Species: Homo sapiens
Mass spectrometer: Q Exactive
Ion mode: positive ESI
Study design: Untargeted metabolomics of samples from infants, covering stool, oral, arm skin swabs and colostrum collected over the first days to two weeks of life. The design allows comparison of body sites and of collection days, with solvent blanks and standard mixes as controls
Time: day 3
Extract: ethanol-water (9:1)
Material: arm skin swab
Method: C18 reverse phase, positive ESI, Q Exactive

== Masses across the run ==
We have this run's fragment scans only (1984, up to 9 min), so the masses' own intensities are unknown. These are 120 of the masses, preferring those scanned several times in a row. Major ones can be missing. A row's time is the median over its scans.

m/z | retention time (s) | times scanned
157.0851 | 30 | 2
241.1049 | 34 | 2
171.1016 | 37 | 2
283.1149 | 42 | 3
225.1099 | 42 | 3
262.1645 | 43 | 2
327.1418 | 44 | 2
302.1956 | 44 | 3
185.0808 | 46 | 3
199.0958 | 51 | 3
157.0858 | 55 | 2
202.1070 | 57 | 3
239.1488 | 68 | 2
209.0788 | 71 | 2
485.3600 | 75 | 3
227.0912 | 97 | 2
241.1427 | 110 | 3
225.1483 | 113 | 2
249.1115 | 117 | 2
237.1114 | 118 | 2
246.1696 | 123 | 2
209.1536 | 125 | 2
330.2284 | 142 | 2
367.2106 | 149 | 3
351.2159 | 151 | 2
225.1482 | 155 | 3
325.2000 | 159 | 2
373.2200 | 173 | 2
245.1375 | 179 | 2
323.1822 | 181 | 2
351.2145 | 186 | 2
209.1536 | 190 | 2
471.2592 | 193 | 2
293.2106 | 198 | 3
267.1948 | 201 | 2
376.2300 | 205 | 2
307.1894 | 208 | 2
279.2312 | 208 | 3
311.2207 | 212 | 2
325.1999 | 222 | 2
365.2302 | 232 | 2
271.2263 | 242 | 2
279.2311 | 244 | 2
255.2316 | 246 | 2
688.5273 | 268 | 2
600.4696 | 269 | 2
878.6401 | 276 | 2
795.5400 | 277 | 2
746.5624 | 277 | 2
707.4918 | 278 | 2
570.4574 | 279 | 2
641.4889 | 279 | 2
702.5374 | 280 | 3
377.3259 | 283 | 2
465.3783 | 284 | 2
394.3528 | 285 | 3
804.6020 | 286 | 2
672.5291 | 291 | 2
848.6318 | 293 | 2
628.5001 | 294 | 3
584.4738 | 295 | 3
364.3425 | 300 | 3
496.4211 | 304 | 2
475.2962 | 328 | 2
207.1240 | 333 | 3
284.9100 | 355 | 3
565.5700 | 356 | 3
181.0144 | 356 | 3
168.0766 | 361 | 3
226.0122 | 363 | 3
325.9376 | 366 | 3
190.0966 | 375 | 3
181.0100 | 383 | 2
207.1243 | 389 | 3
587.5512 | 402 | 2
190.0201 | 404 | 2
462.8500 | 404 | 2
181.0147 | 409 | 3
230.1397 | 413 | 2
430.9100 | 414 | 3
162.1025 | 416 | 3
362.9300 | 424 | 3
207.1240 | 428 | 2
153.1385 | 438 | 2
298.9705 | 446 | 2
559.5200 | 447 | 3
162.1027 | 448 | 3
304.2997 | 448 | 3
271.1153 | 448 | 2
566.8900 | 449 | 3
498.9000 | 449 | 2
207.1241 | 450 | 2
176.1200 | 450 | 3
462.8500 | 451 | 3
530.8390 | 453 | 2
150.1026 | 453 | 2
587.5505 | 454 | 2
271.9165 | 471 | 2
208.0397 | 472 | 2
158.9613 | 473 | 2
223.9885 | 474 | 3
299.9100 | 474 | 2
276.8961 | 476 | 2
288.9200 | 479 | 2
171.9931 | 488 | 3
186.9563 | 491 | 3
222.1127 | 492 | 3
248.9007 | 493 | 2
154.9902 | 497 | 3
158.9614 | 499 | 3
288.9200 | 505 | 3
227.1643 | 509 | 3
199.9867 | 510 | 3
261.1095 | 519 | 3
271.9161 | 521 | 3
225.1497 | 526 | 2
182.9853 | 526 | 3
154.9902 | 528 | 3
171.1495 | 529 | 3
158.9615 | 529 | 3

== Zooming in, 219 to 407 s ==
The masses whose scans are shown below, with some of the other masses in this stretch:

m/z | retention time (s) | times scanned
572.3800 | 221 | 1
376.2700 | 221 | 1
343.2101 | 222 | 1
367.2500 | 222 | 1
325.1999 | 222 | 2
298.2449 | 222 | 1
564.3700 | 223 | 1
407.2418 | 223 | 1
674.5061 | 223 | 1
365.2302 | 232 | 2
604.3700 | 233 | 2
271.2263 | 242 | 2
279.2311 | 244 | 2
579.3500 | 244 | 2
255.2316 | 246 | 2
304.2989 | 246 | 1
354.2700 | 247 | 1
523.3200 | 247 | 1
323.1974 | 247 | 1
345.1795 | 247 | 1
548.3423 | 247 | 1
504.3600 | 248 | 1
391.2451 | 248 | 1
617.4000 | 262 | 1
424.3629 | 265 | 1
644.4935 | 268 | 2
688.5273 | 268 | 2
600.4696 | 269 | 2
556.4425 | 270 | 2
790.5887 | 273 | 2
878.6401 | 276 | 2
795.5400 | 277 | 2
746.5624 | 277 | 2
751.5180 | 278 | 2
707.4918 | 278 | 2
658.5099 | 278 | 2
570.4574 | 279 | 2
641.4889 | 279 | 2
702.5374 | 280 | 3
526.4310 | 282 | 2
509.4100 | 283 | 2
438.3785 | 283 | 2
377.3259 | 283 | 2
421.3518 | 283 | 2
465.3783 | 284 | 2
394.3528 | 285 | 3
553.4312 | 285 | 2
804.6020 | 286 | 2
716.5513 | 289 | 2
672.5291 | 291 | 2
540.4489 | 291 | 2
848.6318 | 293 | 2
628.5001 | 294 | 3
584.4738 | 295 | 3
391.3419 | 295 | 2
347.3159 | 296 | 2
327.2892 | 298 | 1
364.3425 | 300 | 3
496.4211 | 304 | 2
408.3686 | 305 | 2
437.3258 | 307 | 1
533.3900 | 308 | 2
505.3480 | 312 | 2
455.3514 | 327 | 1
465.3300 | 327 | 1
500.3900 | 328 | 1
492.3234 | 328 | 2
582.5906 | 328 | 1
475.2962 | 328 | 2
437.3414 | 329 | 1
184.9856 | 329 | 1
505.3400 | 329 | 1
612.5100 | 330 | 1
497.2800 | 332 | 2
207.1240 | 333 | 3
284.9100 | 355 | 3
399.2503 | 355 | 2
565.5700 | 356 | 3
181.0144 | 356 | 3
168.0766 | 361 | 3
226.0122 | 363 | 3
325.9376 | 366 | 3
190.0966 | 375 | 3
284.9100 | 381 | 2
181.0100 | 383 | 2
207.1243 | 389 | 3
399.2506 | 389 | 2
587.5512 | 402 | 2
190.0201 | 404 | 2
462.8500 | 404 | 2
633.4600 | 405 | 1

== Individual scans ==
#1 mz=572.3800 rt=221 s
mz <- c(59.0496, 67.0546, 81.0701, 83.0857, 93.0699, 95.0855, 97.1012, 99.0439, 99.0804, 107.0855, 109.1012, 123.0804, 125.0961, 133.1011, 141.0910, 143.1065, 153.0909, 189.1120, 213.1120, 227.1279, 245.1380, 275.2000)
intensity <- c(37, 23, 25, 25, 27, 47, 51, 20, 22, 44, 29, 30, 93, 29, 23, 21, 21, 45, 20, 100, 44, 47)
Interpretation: Likely formula C30H50O9 ([M+NH4]+, ion C30H54NO9+). A better scan would help confirm this.
Fragment ions:
  59.0496: C3H7O+
  67.0546: C5H7+
  81.0701: C6H9+
  83.0857: C6H11+
  93.0699: C7H9+
  95.0855: C7H11+
  97.1012: C7H13+
  99.0439: C5H7O2+
  99.0804: C6H11O+
  107.0855: C8H11+
  109.1012: C8H13+
  133.1011: C10H13+
  141.0910: C8H13O2+
  143.1065: C8H15O2+
  153.0909: C9H13O2+
  189.1120: C9H17O4+
  213.1120: C11H17O4+
  227.1279: C12H19O4+
  245.1380: C12H21O5+
  275.2000: C18H27O2+

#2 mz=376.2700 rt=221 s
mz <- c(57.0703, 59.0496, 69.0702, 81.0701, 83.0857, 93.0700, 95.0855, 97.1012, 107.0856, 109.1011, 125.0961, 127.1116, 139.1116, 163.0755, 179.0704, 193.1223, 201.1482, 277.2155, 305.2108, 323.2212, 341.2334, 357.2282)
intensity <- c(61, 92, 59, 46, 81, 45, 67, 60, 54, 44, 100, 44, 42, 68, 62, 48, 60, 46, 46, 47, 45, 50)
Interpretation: Likely formula C19H34O6 ([M+NH4]+, ion C19H38NO6+).
Fragment ions:
  57.0703: C4H9+
  59.0496: C3H7O+
  69.0702: C5H9+
  81.0701: C6H9+
  83.0857: C6H11+
  93.0700: C7H9+
  95.0855: C7H11+
  97.1012: C7H13+
  107.0856: C8H11+
  109.1011: C8H13+
  127.1116: C8H15O+
  139.1116: C9H15O+
  163.0755: C10H11O2+
  179.0704: C10H11O3+
  193.1223: C12H17O2+
  201.1482: C11H21O3+ loss of C8H17NO3
  277.2155: C18H29O2+
  305.2108: C19H29O3+
  323.2212: C19H31O4+ loss of 2 H2O + NH3
  341.2334: C19H33O5+ loss of H2O + NH3

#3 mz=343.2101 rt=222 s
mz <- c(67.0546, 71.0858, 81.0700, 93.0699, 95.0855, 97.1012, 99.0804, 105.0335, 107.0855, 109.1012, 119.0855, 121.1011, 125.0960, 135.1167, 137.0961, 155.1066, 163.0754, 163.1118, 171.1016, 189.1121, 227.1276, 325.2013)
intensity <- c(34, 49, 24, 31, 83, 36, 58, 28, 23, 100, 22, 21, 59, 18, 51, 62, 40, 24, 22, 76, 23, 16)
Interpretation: Likely formula C18H30O6 ([M+H]+, ion C18H31O6+).
Fragment ions:
  67.0546: C5H7+
  71.0858: C5H11+
  81.0700: C6H9+
  93.0699: C7H9+
  95.0855: C7H11+
  97.1012: C7H13+
  99.0804: C6H11O+
  105.0335: C7H5O+
  107.0855: C8H11+
  109.1012: C8H13+
  119.0855: C9H11+
  121.1011: C9H13+
  135.1167: C10H15+
  137.0961: C9H13O+
  155.1066: C9H15O2+ loss of C9H16O4
  163.0754: C10H11O2+
  163.1118: C11H15O+ loss of C7H16O5
  171.1016: C9H15O3+ loss of C9H16O3
  189.1121: C9H17O4+ loss of C9H14O2
  227.1276: C12H19O4+ loss of C6H12O2
  325.2013: C18H29O5+ loss of H2O

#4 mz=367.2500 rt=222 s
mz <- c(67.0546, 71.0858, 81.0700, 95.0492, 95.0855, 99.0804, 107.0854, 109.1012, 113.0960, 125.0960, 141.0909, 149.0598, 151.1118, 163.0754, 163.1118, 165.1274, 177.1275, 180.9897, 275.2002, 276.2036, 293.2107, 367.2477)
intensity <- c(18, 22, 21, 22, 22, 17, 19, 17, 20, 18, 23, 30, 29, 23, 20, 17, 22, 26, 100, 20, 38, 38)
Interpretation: Likely formula C21H34O5 ([M+H]+, ion C21H35O5+).
Fragment ions:
  67.0546: C5H7+
  71.0858: C5H11+
  81.0700: C6H9+
  95.0492: C6H7O+
  95.0855: C7H11+
  99.0804: C6H11O+
  107.0854: C8H11+
  109.1012: C8H13+
  113.0960: C7H13O+
  141.0909: C8H13O2+
  149.0598: C9H9O2+
  151.1118: C10H15O+
  163.0754: C10H11O2+
  163.1118: C11H15O+
  165.1274: C11H17O+
  177.1275: C12H17O+ loss of C9H18O4
  275.2002: C18H27O2+ loss of C3H8O3
  293.2107: C18H29O3+ loss of C3H6O2
  367.2477: C21H35O5+ (precursor)

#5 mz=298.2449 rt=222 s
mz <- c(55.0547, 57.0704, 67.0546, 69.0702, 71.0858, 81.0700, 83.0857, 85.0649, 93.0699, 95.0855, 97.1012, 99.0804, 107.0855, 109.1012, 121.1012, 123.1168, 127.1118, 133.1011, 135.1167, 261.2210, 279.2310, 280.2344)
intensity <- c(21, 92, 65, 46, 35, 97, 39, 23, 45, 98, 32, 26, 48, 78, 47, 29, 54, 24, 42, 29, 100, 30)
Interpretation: Fragments with one fitting formula: 97.1012 C7H13+, 95.0855 C7H11+, 93.0699 C7H9+, 83.0857 C6H11+, 81.0700 C6H9+, 71.0858 C5H11+, 69.0702 C5H9+, 67.0546 C5H7+, 57.0704 C4H9+, 55.0547 C4H7+. No formula scored well. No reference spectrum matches.

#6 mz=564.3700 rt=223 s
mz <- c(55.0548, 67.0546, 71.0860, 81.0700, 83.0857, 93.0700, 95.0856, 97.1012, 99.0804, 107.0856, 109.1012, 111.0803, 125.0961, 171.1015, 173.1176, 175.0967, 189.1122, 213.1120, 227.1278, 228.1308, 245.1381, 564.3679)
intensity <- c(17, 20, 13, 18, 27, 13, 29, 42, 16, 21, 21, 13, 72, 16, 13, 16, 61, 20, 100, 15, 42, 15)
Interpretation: Fragments with one fitting formula: 109.1012 C8H13+, 107.0856 C8H11+, 97.1012 C7H13+, 95.0856 C7H11+, 93.0700 C7H9+, 83.0857 C6H11+, 81.0700 C6H9+, 71.0860 C5H11+, 67.0546 C5H7+, 55.0548 C4H7+. Candidate ion formulas, none certain: C35H50NO5+, score 0.17. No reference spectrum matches.

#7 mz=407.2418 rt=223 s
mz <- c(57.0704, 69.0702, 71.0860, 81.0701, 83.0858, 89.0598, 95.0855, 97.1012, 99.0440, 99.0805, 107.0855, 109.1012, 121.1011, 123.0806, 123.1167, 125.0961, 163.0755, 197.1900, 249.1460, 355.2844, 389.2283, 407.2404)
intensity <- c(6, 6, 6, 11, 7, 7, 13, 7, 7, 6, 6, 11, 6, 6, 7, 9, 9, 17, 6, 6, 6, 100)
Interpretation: Best ion formula, uncertain: C21H36NaO6+.
Fragment ions:
  57.0704: C4H9+
  69.0702: C5H9+
  71.0860: C5H11+
  81.0701: C6H9+
  83.0858: C6H11+
  95.0855: C7H11+
  97.1012: C7H13+
  99.0440: C5H7O2+
  99.0805: C6H11O+
  107.0855: C8H11+
  109.1012: C8H13+
  121.1011: C9H13+
  123.1167: C9H15+
  163.0755: C10H11O2+
  197.1900: C13H25O+
  249.1460: C13H22NaO3+ loss of C8H14O3
  389.2283: C21H34NaO5+ loss of H2O
  407.2404: C21H36NaO6+ (precursor)

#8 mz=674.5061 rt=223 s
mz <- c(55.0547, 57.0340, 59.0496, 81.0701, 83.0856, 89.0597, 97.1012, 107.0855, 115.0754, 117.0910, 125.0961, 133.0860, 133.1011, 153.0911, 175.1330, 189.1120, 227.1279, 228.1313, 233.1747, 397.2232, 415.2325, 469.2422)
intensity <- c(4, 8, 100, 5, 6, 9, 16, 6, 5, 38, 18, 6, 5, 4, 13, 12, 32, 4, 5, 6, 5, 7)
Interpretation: Likely PPG (11), CC(O)COC(C)COC(C)COC(C)COC(C)COC(C)COC(C)COC(C)COC(C)COC(C)COC(C)CO (C33H68O12, [M+NH4]+). Class: Organooxygen compounds.
Fragment ions:
  55.0547: C4H7+
  57.0340: C3H5O+
  59.0496: C3H7O+
  81.0701: C6H9+
  83.0856: C6H11+
  89.0597: C4H9O2+ (piece *COC(C)CO)
  97.1012: C7H13+
  107.0855: C8H11+
  115.0754: C6H11O2+
  117.0910: C6H13O2+
  133.0860: C6H13O3+
  133.1011: C10H13+
  153.0911: C9H13O2+
  175.1330: C9H19O3+
  189.1120: C9H17O4+
  227.1279: C12H19O4+
  233.1747: C12H25O4+
Ranked candidates for C33H68O12 [M+NH4]+:
  PPG (11), CC(O)COC(C)COC(C)COC(C)COC(C)COC(C)COC(C)COC(C)COC(C)COC(C)COC(C)CO, p=0.88
  something else, p=0.12

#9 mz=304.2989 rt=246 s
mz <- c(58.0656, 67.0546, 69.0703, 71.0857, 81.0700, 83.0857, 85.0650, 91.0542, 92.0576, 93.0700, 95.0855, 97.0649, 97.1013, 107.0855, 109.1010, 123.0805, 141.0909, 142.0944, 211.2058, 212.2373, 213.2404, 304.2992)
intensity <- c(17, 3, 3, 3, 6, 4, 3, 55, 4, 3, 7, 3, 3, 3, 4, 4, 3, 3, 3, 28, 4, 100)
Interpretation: [M]+ of C21H38N; probably Benzododecinium, CCCCCCCCCCCC[N+](C)(C)Cc1ccccc1 or a near isomer. A better scan would help confirm this.
Fragment ions:
  58.0656: C3H8N+
  67.0546: C5H7+
  69.0703: C5H9+
  71.0857: C5H11+
  81.0700: C6H9+
  83.0857: C6H11+
  91.0542: C7H7+
  93.0700: C7H9+
  95.0855: C7H11+
  97.1013: C7H13+
  107.0855: C8H11+ loss of C13H27N
  109.1010: C8H13+ loss of C13H25N
  212.2373: C14H30N+ loss of C7H8
  304.2992: C21H38N+ (precursor)

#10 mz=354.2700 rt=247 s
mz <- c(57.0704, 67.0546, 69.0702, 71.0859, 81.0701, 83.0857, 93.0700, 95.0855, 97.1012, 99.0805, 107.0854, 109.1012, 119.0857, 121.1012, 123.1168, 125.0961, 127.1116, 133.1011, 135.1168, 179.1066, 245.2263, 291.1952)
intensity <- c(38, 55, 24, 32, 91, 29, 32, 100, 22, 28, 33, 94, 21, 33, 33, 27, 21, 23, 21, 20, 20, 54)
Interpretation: Best ion formula, uncertain: C21H37O4+. What was isolated is the M+1 isotope of that ion.

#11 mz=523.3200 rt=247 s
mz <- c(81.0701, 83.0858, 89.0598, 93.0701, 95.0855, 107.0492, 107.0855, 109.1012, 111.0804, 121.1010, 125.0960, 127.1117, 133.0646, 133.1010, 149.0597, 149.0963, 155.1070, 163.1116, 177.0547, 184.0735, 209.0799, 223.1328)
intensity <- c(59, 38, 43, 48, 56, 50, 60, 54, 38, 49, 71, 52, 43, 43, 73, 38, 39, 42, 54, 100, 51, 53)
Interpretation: Fragments with one fitting formula: 155.1070 C9H15O2+, 149.0963 C10H13O+, 133.1010 C10H13+, 121.1010 C9H13+, 109.1012 C8H13+, 107.0855 C8H11+, 95.0855 C7H11+, 93.0701 C7H9+, 89.0598 C4H9O2+, 83.0858 C6H11+, 81.0701 C6H9+. Candidate ion formulas, none certain: C28H47N2O5S+, score 0.25; C29H48O6P+, score 0.11. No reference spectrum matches.

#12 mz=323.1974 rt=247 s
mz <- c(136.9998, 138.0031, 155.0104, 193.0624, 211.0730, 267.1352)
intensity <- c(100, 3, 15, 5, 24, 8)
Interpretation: Likely butyl 3-dibutoxyphosphorylpropanoate, CCCCOC(=O)CCP(=O)(OCCCC)OCCCC (C15H31O5P, [M+H]+).
Fragment ions:
  136.9998: C3H6O4P+ loss of C12H26O
  155.0104: C3H8O5P+ loss of C12H24
  193.0624: C7H14O4P+ loss of C8H18O
  211.0730: C7H16O5P+ loss of C8H16
  267.1352: C11H24O5P+ loss of C4H8
Ranked candidates for C15H31O5P [M+H]+:
  butyl 3-dibutoxyphosphorylpropanoate, CCCCOC(=O)CCP(=O)(OCCCC)OCCCC, p=0.73
  something else, p=0.27

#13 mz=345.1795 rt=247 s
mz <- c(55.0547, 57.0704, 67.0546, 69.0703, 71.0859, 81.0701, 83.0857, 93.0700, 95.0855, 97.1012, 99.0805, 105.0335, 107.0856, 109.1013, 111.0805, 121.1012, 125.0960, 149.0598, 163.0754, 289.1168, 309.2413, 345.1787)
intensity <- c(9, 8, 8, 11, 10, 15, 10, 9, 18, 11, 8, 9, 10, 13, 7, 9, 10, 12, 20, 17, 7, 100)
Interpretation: Elutes with scan 12, and together they fit one molecule, C15H31O5P, as [M+H]+ there and [M+Na]+ here. [M+Na]+ of C15H31O5P; best candidate, uncertain: butyl 3-dibutoxyphosphorylpropanoate, CCCCOC(=O)CCP(=O)(OCCCC)OCCCC. Another ion of the same compound would help confirm this.
Fragment ions:
  55.0547: C4H7+
  57.0704: C4H9+
  67.0546: C5H7+
  69.0703: C5H9+
  71.0859: C5H11+
  81.0701: C6H9+
  83.0857: C6H11+
  93.0700: C7H9+
  95.0855: C7H11+
  97.1012: C7H13+
  99.0805: C6H11O+
  105.0335: C7H5O+
  107.0856: C8H11+
  109.1013: C8H13+
  111.0805: C7H11O+
  121.1012: C9H13+
  149.0598: C9H9O2+
  163.0754: C10H11O2+
  289.1168: C11H23NaO5P+ loss of C4H8
  345.1787: C15H31NaO5P+ (precursor)

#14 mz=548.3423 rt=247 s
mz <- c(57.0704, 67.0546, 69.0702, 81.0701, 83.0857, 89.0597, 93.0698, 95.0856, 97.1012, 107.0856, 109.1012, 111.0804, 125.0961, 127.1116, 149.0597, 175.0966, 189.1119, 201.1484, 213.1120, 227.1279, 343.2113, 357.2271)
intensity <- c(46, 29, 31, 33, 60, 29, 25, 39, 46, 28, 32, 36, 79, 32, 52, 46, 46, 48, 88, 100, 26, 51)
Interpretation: Tentatively CCCCCCCC(=O)OCC(COC(=O)CCC(=O)OC(C)CC(=O)O)OC(=O)CCCCCCC or a related isomer (C27H46O10, [M+NH4]+).
Fragment ions:
  57.0704: C4H9+
  67.0546: C5H7+
  69.0702: C5H9+
  81.0701: C6H9+
  83.0857: C6H11+
  89.0597: C4H9O2+
  93.0698: C7H9+
  95.0856: C7H11+
  97.1012: C7H13+
  107.0856: C8H11+
  109.1012: C8H13+
  111.0804: C7H11O+
  127.1116: C8H15O+
  149.0597: C9H9O2+
  175.0966: C8H15O4+
  189.1119: C9H17O4+
  201.1484: C11H21O3+
  213.1120: C11H17O4+
  227.1279: C12H19O4+
  343.2113: C18H31O6+
  357.2271: C19H33O6+ loss of C8H17NO4

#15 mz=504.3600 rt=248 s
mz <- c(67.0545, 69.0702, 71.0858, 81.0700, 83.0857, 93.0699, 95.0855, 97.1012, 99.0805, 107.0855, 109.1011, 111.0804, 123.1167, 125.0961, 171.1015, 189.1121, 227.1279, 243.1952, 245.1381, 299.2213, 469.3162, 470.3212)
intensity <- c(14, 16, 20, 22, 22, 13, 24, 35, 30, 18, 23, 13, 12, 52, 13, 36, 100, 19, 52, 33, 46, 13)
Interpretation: Fragments with one fitting formula: 123.1167 C9H15+, 109.1011 C8H13+, 107.0855 C8H11+, 97.1012 C7H13+, 95.0855 C7H11+, 93.0699 C7H9+, 83.0857 C6H11+, 81.0700 C6H9+, 71.0858 C5H11+, 69.0702 C5H9+, 67.0545 C5H7+. No formula scored well. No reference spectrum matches.

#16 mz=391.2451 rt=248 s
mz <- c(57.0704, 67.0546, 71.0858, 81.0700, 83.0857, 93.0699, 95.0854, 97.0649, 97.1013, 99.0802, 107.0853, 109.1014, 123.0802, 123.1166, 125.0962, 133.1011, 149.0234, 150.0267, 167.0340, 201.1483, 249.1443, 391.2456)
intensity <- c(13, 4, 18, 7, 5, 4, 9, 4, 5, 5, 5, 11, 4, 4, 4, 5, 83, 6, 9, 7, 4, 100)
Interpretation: Likely formula C21H36O5 ([M+Na]+, ion C21H36NaO5+).
Fragment ions:
  57.0704: C4H9+
  67.0546: C5H7+
  71.0858: C5H11+
  81.0700: C6H9+
  83.0857: C6H11+
  93.0699: C7H9+
  95.0854: C7H11+
  97.0649: C6H9O+
  97.1013: C7H13+
  99.0802: C6H11O+
  107.0853: C8H11+
  109.1014: C8H13+
  123.1166: C9H15+
  133.1011: C10H13+
  149.0234: C8H5O3+
  167.0340: C8H7O4+
  201.1483: C11H21O3+ loss of C10H15NaO2
  391.2456: C21H36NaO5+ (precursor)

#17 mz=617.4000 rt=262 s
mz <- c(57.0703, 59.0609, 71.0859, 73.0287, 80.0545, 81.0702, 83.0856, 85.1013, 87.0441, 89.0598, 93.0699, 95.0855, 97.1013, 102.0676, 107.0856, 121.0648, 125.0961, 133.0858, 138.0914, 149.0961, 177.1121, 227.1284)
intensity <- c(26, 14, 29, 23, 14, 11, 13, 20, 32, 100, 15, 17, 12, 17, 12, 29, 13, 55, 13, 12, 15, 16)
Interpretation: Ion formula C31H57N2O10+; adduct and structure open. Another ion of the same compound would help confirm this.
Fragment ions:
  57.0703: C4H9+
  59.0609: C2H7N2+
  71.0859: C5H11+
  73.0287: C3H5O2+
  81.0702: C6H9+
  83.0856: C6H11+
  85.1013: C6H13+
  87.0441: C4H7O2+
  89.0598: C4H9O2+
  93.0699: C7H9+
  95.0855: C7H11+
  97.1013: C7H13+
  107.0856: C8H11+
  121.0648: C8H9O+
  133.0858: C6H13O3+
  138.0914: C8H12NO+
  149.0961: C10H13O+
  177.1121: C8H17O4+
  227.1284: C12H19O4+

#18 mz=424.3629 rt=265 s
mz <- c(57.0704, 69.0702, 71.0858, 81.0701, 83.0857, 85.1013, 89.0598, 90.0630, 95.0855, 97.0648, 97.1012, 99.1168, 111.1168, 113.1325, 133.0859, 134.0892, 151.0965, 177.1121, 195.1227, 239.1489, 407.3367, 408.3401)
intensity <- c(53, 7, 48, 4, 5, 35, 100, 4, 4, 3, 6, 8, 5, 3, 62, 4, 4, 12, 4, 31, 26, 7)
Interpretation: Likely formula C22H46O6 ([M+NH4]+, ion C22H50NO6+).
Fragment ions:
  57.0704: C4H9+
  69.0702: C5H9+
  71.0858: C5H11+
  83.0857: C6H11+
  85.1013: C6H13+
  97.1012: C7H13+
  99.1168: C7H15+
  111.1168: C8H15+
  151.0965: C6H15O4+
  239.1489: C10H23O6+ loss of C12H27N
  407.3367: C22H47O6+ loss of NH3

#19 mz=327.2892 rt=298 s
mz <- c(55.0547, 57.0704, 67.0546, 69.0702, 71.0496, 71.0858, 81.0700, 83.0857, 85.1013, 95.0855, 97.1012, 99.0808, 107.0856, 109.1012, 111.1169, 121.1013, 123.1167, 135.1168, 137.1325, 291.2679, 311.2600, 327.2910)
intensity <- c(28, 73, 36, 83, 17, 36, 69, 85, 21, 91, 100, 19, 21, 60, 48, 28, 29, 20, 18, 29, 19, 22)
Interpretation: Level 3: related to FA 18:1, with +C2H4O (+44.0262 Da). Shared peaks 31, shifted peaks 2. That gives C20H38O3 ([M+H]+). The formula is firmer than the structure.
Fragment ions:
  55.0547: C4H7+
  57.0704: C4H9+
  67.0546: C5H7+
  69.0702: C5H9+
  71.0496: C4H7O+
  71.0858: C5H11+
  81.0700: C6H9+
  83.0857: C6H11+
  85.1013: C6H13+
  95.0855: C7H11+
  97.1012: C7H13+
  99.0808: C6H11O+
  107.0856: C8H11+
  109.1012: C8H13+
  111.1169: C8H15+
  121.1013: C9H13+
  123.1167: C9H15+
  135.1168: C10H15+
  137.1325: C10H17+ loss of C10H22O3
  291.2679: C20H35O+ loss of 2 H2O
  327.2910: C20H39O3+ (precursor)

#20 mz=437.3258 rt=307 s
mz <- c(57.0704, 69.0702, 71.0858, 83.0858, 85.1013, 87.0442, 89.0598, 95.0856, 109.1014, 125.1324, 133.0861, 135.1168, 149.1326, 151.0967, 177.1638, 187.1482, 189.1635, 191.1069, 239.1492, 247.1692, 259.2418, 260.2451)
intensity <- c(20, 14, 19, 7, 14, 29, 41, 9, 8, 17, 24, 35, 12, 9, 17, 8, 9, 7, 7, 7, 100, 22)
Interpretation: Fragments with one fitting formula: 149.1326 C11H17+, 135.1168 C10H15+, 125.1324 C9H17+, 109.1014 C8H13+, 95.0856 C7H11+, 89.0598 C4H9O2+, 87.0442 C4H7O2+, 85.1013 C6H13+, 83.0858 C6H11+, 71.0858 C5H11+, 69.0702 C5H9+, 57.0704 C4H9+. No formula scored well. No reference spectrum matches.

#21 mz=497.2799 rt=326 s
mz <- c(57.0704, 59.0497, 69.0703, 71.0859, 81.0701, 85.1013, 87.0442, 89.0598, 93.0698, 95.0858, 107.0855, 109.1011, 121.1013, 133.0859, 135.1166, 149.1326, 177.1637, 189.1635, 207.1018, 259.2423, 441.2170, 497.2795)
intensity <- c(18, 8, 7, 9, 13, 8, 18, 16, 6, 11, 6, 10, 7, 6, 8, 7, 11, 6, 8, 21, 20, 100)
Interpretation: Likely formula C28H43O4P ([M+Na]+, ion C28H43NaO4P+). Another ion of the same compound would help confirm this.
Fragment ions:
  57.0704: C4H9+
  59.0497: C3H7O+
  69.0703: C5H9+
  71.0859: C5H11+
  81.0701: C6H9+
  85.1013: C6H13+
  93.0698: C7H9+
  95.0858: C7H11+
  107.0855: C8H11+
  109.1011: C8H13+
  121.1013: C9H13+
  135.1166: C10H15+
  149.1326: C11H17+
  177.1637: C13H21+
  189.1635: C14H21+
  259.2423: C19H31+
  441.2170: C24H35NaO4P+ loss of C4H8
  497.2795: C28H43NaO4P+ (precursor)

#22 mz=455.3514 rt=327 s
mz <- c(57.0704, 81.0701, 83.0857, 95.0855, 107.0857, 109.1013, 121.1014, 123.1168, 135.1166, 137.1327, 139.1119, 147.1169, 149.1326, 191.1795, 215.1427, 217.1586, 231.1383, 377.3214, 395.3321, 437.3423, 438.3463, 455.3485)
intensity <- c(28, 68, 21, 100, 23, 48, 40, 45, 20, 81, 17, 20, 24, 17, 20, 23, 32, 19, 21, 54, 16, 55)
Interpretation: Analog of Alpha-Boswellic acid (CC1(C)CCC2(C)CCC3(C)C(=CCC4C5(C)CCC(O)C(C)(C(=O)O)C5CCC43C)C2C1); mass difference -2.0157, -H2. 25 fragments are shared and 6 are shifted. Ion C30H47O3+, neutral C30H46O3. The scaffold is a hypothesis.
Fragment ions:
  57.0704: C4H9+
  81.0701: C6H9+
  83.0857: C6H11+
  95.0855: C7H11+
  107.0857: C8H11+
  109.1013: C8H13+
  121.1014: C9H13+
  123.1168: C9H15+
  135.1166: C10H15+
  137.1327: C10H17+
  147.1169: C11H15+
  149.1326: C11H17+
  191.1795: C14H23+
  231.1383: C15H19O2+
  437.3423: C30H45O2+ loss of H2O
  455.3485: C30H47O3+ (precursor)

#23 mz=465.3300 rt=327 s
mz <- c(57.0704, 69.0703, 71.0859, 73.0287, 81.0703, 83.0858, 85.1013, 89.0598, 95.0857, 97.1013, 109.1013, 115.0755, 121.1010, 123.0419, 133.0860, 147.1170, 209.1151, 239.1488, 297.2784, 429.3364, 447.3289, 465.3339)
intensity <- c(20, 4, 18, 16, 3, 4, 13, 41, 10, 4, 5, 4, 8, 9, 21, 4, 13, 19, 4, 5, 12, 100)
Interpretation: Fragments with one fitting formula: 147.1170 C11H15+, 121.1010 C9H13+, 109.1013 C8H13+, 97.1013 C7H13+, 95.0857 C7H11+, 89.0598 C4H9O2+, 85.1013 C6H13+, 83.0858 C6H11+, 81.0703 C6H9+, 73.0287 C3H5O2+, 71.0859 C5H11+, 69.0703 C5H9+, 57.0704 C4H9+. No formula scored well. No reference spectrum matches.

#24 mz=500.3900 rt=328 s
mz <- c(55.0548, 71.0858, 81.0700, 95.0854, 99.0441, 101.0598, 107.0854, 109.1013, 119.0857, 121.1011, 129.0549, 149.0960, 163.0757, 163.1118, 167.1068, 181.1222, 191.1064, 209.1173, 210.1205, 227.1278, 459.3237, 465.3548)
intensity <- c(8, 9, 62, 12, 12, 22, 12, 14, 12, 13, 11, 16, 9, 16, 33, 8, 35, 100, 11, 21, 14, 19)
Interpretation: Neutral losses: H2O + NH3 to 465.3548. Fragments with one fitting formula: 129.0549 C6H9O3+, 121.1011 C9H13+, 119.0857 C9H11+, 109.1013 C8H13+, 107.0854 C8H11+, 95.0854 C7H11+, 81.0700 C6H9+, 71.0858 C5H11+, 55.0548 C4H7+. No formula scored well. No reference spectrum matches.

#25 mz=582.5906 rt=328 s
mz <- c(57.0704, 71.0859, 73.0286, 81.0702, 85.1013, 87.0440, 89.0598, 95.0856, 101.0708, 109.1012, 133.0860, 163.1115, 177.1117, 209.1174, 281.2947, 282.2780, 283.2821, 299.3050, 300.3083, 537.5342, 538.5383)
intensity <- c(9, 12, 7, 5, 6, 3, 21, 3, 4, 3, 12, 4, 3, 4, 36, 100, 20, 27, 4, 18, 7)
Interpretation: Best ion formula, uncertain: C36H76N3O2+.
Fragment ions:
  57.0704: C4H9+
  71.0859: C5H11+
  73.0286: C3H5O2+
  81.0702: C6H9+
  85.1013: C6H13+
  281.2947: C18H37N2+
  282.2780: C18H36NO+
  299.3050: C18H39N2O+
  537.5342: C34H69N2O2+ loss of C2H7N
Ranked candidates for C36H72N2O2 [M+NH4]+:
  N-[2-(hexadecanoylamino)ethyl]octadecanamide, CCCCCCCCCCCCCCCCCC(=O)NCCNC(=O)CCCCCCCCCCCCCCC, p=0.16
  something else, p=0.84

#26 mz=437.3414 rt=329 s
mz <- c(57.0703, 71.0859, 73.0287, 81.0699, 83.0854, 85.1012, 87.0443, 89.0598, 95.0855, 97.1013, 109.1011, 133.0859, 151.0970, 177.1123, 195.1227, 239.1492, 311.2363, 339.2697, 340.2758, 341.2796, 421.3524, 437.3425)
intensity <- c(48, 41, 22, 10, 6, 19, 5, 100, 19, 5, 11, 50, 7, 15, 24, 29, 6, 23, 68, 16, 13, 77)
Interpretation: Best ion formula, uncertain: C30H45O2+. Another ion of the same compound would help confirm this.
Fragment ions:
  57.0703: C4H9+
  71.0859: C5H11+
  73.0287: C3H5O2+
  81.0699: C6H9+
  83.0854: C6H11+
  85.1012: C6H13+
  87.0443: C4H7O2+
  95.0855: C7H11+
  97.1013: C7H13+
  109.1011: C8H13+
  311.2363: C22H31O+ loss of C8H14O
  339.2697: C24H35O+ loss of C6H10O
  340.2758: C24H36O+•
  437.3425: C30H45O2+ (precursor)

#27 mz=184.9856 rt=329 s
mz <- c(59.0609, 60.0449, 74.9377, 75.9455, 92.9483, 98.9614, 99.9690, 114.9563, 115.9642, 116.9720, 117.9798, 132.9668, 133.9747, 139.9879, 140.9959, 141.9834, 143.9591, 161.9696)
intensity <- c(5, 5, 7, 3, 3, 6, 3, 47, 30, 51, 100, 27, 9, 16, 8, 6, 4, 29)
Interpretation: Likely inorganic or metal-containing ion.

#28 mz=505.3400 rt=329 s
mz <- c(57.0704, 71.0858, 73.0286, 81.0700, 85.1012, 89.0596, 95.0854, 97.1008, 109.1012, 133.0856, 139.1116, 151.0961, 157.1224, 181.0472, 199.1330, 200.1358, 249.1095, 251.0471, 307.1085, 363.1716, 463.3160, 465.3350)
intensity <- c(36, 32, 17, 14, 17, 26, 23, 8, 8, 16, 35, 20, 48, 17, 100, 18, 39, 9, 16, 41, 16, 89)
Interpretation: Fragments with one fitting formula: 109.1012 C8H13+, 97.1008 C7H13+, 95.0854 C7H11+, 89.0596 C4H9O2+, 85.1012 C6H13+, 81.0700 C6H9+, 73.0286 C3H5O2+, 71.0858 C5H11+, 57.0704 C4H9+. No formula scored well. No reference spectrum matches.

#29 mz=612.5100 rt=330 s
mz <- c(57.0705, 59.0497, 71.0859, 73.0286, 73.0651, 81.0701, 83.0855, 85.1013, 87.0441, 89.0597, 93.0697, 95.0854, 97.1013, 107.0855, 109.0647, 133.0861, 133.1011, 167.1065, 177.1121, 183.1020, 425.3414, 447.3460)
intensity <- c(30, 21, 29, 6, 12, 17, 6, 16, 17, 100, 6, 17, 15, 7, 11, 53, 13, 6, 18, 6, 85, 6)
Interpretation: Fragments with one fitting formula: 133.1011 C10H13+, 107.0855 C8H11+, 97.1013 C7H13+, 95.0854 C7H11+, 93.0697 C7H9+, 89.0597 C4H9O2+, 87.0441 C4H7O2+, 85.1013 C6H13+, 83.0855 C6H11+, 81.0701 C6H9+, 73.0651 C4H9O+, 73.0286 C3H5O2+, 71.0859 C5H11+, 59.0497 C3H7O+, 57.0705 C4H9+. No formula scored well. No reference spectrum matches.

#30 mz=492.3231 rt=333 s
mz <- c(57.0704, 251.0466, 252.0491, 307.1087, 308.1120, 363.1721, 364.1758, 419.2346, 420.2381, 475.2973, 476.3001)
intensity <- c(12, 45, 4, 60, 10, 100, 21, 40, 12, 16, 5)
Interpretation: Elutes with scan 21, and the two masses fit one molecule, C28H43O4P, as [M+Na]+ there and [M+NH4]+ here. [M+NH4]+ of C28H43O4P; best candidate, uncertain: bis(2,4-ditert-butylphenyl) hydrogen phosphate, CC(C)(C)c1ccc(OP(=O)(O)Oc2ccc(C(C)(C)C)cc2C(C)(C)C)c(C(C)(C)C)c1.
Fragment ions:
  57.0704: C4H9+
  251.0466: C12H12O4P+
  307.1087: C16H20O4P+ loss of C12H27N
  363.1721: C20H28O4P+ loss of C8H19N
  419.2346: C24H36O4P+ loss of C4H11N
  475.2973: C28H44O4P+ loss of NH3
Ranked candidates for C28H43O4P [M+NH4]+:
  bis(2,4-ditert-butylphenyl) hydrogen phosphate, CC(C)(C)c1ccc(OP(=O)(O)Oc2ccc(C(C)(C)C)cc2C(C)(C)C)c(C(C)(C)C)c1, p=0.64
  bis(2,6-ditert-butylphenyl) hydrogen phosphate, CC(C)(C)c1cccc(C(C)(C)C)c1OP(=O)(O)Oc1c(C(C)(C)C)cccc1C(C)(C)C, p=0.04
  bis(3,5-ditert-butylphenyl) hydrogen phosphate, CC(C)(C)c1cc(OP(=O)(O)Oc2cc(C(C)(C)C)cc(C(C)(C)C)c2)cc(C(C)(C)C)c1, p=0.03
  something else, p=0.29

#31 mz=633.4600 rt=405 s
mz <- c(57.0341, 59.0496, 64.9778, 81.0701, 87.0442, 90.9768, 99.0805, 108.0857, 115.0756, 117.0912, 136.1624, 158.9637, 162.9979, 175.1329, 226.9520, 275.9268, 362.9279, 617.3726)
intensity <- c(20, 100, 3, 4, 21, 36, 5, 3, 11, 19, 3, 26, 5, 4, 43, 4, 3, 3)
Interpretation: Fragments with one fitting formula: 87.0442 C4H7O2+, 59.0496 C3H7O+, 57.0341 C3H5O+. No formula scored well. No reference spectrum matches.

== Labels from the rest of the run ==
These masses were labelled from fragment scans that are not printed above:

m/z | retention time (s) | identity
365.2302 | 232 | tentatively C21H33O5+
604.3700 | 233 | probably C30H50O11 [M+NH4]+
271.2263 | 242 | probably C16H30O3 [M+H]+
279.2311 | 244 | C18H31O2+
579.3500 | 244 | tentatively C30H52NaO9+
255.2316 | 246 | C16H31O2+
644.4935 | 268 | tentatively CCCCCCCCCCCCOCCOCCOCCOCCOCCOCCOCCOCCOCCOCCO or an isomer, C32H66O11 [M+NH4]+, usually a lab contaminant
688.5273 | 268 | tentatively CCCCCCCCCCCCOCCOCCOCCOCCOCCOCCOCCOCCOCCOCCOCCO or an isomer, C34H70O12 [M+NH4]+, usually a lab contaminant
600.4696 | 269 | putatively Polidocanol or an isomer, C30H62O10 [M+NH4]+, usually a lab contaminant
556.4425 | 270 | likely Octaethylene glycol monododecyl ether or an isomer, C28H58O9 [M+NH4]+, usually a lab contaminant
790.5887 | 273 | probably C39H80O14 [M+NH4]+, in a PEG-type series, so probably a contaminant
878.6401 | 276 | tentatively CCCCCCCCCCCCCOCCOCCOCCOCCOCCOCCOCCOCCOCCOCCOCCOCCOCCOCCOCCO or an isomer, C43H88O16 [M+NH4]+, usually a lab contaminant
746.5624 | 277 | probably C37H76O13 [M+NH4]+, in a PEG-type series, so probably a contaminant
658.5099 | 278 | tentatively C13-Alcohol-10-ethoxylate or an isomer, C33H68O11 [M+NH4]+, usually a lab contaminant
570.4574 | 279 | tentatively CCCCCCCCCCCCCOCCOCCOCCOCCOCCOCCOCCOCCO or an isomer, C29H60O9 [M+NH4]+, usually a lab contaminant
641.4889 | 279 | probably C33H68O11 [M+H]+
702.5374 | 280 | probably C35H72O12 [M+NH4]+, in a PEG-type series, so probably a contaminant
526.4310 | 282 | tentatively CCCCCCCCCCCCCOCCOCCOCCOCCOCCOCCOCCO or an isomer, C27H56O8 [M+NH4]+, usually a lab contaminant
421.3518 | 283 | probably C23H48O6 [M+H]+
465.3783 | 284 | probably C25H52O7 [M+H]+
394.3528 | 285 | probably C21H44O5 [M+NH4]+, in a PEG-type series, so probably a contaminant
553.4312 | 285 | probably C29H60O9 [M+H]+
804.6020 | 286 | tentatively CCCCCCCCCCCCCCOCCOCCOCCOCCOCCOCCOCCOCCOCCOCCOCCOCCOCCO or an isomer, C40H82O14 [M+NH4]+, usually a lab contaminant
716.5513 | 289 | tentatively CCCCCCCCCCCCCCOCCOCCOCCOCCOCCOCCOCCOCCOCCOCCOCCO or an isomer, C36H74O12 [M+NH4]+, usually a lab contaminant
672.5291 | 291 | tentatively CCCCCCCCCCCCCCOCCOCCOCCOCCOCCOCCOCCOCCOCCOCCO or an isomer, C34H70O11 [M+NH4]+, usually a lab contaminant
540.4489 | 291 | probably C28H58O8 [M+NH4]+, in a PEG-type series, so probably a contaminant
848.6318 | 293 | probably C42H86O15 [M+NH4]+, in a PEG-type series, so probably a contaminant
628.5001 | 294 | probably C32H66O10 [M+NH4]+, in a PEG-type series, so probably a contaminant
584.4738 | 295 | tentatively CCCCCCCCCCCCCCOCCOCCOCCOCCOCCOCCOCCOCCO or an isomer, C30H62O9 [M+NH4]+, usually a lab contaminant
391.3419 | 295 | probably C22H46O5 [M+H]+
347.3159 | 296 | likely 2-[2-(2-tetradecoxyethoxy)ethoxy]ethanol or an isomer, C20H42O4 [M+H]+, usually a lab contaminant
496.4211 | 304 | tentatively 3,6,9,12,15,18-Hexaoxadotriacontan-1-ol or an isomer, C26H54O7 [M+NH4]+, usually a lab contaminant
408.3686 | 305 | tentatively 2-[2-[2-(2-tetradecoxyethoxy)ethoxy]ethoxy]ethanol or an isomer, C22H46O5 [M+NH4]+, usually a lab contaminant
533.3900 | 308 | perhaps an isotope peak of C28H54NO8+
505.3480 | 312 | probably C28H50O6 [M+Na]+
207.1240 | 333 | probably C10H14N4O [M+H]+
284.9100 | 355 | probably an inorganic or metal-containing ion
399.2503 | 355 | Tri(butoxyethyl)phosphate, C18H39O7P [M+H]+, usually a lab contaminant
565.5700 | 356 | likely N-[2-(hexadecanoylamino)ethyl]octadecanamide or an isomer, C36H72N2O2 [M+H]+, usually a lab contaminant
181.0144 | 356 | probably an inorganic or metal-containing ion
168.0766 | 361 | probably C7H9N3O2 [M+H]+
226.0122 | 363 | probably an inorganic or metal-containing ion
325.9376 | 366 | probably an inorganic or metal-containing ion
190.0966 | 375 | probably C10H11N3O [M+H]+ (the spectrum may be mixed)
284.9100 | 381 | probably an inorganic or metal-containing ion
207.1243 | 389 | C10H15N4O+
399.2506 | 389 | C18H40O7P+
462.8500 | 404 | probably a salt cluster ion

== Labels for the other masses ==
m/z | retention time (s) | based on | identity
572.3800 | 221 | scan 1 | probably C30H50O9 [M+NH4]+
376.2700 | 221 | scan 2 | probably C19H34O6 [M+NH4]+
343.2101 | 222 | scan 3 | probably C18H30O6 [M+H]+
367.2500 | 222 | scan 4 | probably C21H34O5 [M+H]+
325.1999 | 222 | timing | probably [M+H-H2O]+ of the molecule that gives 343.2101 (C18H30O6)
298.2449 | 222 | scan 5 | unassigned
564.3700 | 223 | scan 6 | unassigned
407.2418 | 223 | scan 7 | tentatively C21H36NaO6+
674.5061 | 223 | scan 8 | likely PPG (11), C33H68O12 [M+NH4]+, usually a lab contaminant
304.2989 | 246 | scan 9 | likely Benzododecinium or an isomer, C21H38N [M]+, usually a lab contaminant
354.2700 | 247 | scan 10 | perhaps an isotope peak of C21H37O4+
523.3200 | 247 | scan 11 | unassigned
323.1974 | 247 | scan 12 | likely butyl 3-dibutoxyphosphorylpropanoate, C15H31O5P [M+H]+, usually a lab contaminant
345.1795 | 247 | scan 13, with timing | probably [M+Na]+ of the molecule that gives 323.1974 (likely butyl 3-dibutoxyphosphorylpropanoate), usually a lab contaminant
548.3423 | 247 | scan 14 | tentatively CCCCCCCC(=O)OCC(COC(=O)CCC(=O)OC(C)CC(=O)O)OC(=O)CCCCCCC or an isomer, C27H46O10 [M+NH4]+
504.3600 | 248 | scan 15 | unassigned
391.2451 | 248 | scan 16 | probably C21H36O5 [M+Na]+
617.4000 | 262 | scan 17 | probably C31H57N2O10+
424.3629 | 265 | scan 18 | probably C22H46O6 [M+NH4]+, in a PEG-type series, so probably a contaminant
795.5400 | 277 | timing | probably [M+Na]+ of the molecule that gives 790.5887 (C39H80O14), in a PEG-type series, so probably a contaminant
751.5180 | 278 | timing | probably [M+Na]+ of the molecule that gives 746.5624 (C37H76O13), in a PEG-type series, so probably a contaminant
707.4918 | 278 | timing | probably [M+Na]+ of the molecule that gives 702.5374 (C35H72O12), in a PEG-type series, so probably a contaminant
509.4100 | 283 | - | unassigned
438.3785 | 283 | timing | probably [M+NH4]+ of the molecule that gives 421.3518 (C23H48O6)
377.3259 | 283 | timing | probably [M+H]+ of the molecule that gives 394.3528 (C21H44O5), in a PEG-type series, so probably a contaminant
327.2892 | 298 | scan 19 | probably C20H38O3 [M+H]+
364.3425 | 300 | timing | probably [M+NH4]+ of the molecule that gives 347.3159 (likely 2-[2-(2-tetradecoxyethoxy)ethoxy]ethanol or an isomer), usually a lab contaminant
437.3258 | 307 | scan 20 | unassigned
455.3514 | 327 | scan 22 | C30H47O3+
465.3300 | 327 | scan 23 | unassigned
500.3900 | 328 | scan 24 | unassigned
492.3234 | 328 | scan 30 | tentatively bis(2,4-ditert-butylphenyl) hydrogen phosphate, C28H43O4P [M+NH4]+, usually a lab contaminant
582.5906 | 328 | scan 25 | tentatively C36H76N3O2+
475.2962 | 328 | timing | probably [M+H]+ of the molecule that gives 492.3234 (C28H43O4P), usually a lab contaminant
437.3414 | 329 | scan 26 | tentatively C30H45O2+
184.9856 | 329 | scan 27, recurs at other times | probably an inorganic or metal-containing ion (perhaps background, or a peak's tail)
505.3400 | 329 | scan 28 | unassigned
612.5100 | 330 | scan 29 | unassigned
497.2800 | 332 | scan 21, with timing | probably [M+Na]+ of the molecule that gives 492.3234 (C28H43O4P), usually a lab contaminant
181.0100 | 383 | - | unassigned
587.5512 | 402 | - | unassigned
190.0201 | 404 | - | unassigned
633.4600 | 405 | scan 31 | unassigned

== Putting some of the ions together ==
- At 222 s, 2 masses probably come from one molecule, C18H30O6: 343.2101 [M+H]+ and 325.1999 [M+H-H2O]+.
- At 247 s, 2 masses probably come from one molecule, likely butyl 3-dibutoxyphosphorylpropanoate (C15H31O5P), usually a lab contaminant: 323.1974 [M+H]+ and 345.1795 [M+Na]+.
- At 273 s, 2 masses probably come from one molecule, C39H80O14, in a PEG-type series, so probably a contaminant: 790.5887 [M+NH4]+ and 795.5400 [M+Na]+.
- At 277 s, 2 masses probably come from one molecule, C37H76O13, in a PEG-type series, so probably a contaminant: 746.5624 [M+NH4]+ and 751.5180 [M+Na]+.
- At 280 s, 2 masses probably come from one molecule, C35H72O12, in a PEG-type series, so probably a contaminant: 702.5374 [M+NH4]+ and 707.4918 [M+Na]+.
- At 283 s, 2 masses probably come from one molecule, C23H48O6: 421.3518 [M+H]+ and 438.3785 [M+NH4]+.
- At 285 s, 2 masses probably come from one molecule, C21H44O5, in a PEG-type series, so probably a contaminant: 394.3528 [M+NH4]+ and 377.3259 [M+H]+.
- At 296 s, 2 masses probably come from one molecule, likely 2-[2-(2-tetradecoxyethoxy)ethoxy]ethanol or an isomer (C20H42O4), usually a lab contaminant: 347.3159 [M+H]+ and 364.3425 [M+NH4]+.
- At 328 s, 3 masses probably come from one molecule, tentatively bis(2,4-ditert-butylphenyl) hydrogen phosphate (C28H43O4P), usually a lab contaminant: 492.3234 [M+NH4]+, 475.2962 [M+H]+ and 497.2800 [M+Na]+.